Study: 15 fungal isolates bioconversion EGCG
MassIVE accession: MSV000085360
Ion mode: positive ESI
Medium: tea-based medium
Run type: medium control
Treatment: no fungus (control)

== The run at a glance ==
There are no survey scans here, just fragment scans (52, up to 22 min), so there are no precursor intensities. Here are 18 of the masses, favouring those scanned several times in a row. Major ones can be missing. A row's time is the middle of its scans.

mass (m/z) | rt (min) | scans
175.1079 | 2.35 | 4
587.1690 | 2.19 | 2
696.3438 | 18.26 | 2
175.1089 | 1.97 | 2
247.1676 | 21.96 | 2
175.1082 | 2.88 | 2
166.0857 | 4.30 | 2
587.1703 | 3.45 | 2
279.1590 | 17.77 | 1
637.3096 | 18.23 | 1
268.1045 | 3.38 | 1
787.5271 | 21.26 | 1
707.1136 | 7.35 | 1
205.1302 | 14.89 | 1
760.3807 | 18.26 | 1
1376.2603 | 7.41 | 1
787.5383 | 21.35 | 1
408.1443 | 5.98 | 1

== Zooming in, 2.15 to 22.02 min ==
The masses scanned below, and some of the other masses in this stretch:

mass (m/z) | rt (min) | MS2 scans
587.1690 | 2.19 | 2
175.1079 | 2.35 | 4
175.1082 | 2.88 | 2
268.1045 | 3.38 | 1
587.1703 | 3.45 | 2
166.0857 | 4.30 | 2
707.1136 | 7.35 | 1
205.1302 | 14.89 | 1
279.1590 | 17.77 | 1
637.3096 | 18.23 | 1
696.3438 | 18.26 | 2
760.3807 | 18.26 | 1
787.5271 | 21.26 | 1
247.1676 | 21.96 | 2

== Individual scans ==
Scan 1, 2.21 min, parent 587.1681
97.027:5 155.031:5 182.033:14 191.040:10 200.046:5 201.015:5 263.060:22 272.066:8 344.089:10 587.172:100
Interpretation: Losses from the precursor: C12H20O10 to 263.060. No formula scored well. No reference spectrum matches.

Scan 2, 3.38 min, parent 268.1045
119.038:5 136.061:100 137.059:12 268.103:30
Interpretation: [M+H]+ of C10H13N5O4, probably Adenosine, Nc1ncnc2c1ncn2C1OC(CO)C(O)C1O. (p = 0.75).
Structure candidates for C10H13N5O4 [M+H]+, most likely first:
- 75% Adenosine, Nc1ncnc2c1ncn2C1OC(CO)C(O)C1O
- 25% not listed

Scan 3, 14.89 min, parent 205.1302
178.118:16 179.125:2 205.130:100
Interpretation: Ion formula probably C10H18N2NaO+. A better scan would help confirm this.

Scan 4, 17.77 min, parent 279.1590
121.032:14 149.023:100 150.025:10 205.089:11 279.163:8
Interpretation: Likely formula C16H22O4 ([M+H]+, ion C16H23O4+). A better scan would help confirm this. (p = 0.93).
Peaks:
- 149.023 C8H5O3+ (loss of C8H18O)
Structure candidates for C16H22O4 [M+H]+, most likely first:
- 10% Dibutyl phthalate, CCCCOC(=O)c1ccccc1C(=O)OCCCC
- 90% not listed

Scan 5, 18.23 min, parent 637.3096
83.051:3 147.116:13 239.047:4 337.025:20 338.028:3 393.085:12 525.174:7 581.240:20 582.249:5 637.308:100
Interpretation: Likely formula C33H50O8P2 ([M+H]+, ion C33H51O8P2+). (p = 0.78).
Peaks:
- 637.308 precursor
- 581.240 C29H43O8P2+ (loss of C4H8)
- 393.085 C15H23O8P2+
- 147.116 C11H15+
Structure candidates for C33H50O8P2 [M+H]+, most likely first:
- 48% CC(C)(C)c1ccc(OP2(=O)OCC3(CO2)COP(=O)(Oc2ccc(C(C)(C)C)cc2C(C)(C)C)OC3)c(C(C)(C)C)c1
- 52% not listed

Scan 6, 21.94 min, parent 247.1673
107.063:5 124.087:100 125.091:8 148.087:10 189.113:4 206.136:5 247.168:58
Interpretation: Ion formula probably C12H19N6+. A better scan would help confirm this. (p = 0.73).
Peaks:
- 247.168 precursor
- 189.113 C10H13N4+ (loss of C2H6N2)
- 148.087 C8H10N3+ (loss of C4H9N3)
- 124.087 C6H10N3+ (loss of C6H9N3)

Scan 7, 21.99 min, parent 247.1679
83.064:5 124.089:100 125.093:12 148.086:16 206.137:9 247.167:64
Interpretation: Ion formula probably C12H19N6+. A better scan would help confirm this. (p = 0.72).
Peaks:
- 247.167 precursor
- 148.086 C8H10N3+ (loss of C4H9N3)
- 124.089 C6H10N3+ (loss of C6H9N3)

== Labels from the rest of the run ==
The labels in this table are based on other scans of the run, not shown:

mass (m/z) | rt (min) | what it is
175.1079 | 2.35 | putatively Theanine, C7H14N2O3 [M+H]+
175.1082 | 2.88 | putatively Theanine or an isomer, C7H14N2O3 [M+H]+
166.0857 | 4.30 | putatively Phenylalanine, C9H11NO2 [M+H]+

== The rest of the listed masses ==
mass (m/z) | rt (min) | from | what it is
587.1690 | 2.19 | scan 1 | no label
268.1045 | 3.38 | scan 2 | likely Adenosine, C10H13N5O4 [M+H]+
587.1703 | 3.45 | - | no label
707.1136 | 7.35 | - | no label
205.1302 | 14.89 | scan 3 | tentatively C10H18N2NaO+
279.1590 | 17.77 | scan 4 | probably C16H22O4 [M+H]+
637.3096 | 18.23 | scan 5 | probably C33H50O8P2 [M+H]+
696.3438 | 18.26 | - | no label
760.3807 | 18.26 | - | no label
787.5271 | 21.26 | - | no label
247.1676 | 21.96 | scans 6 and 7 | tentatively C12H19N6+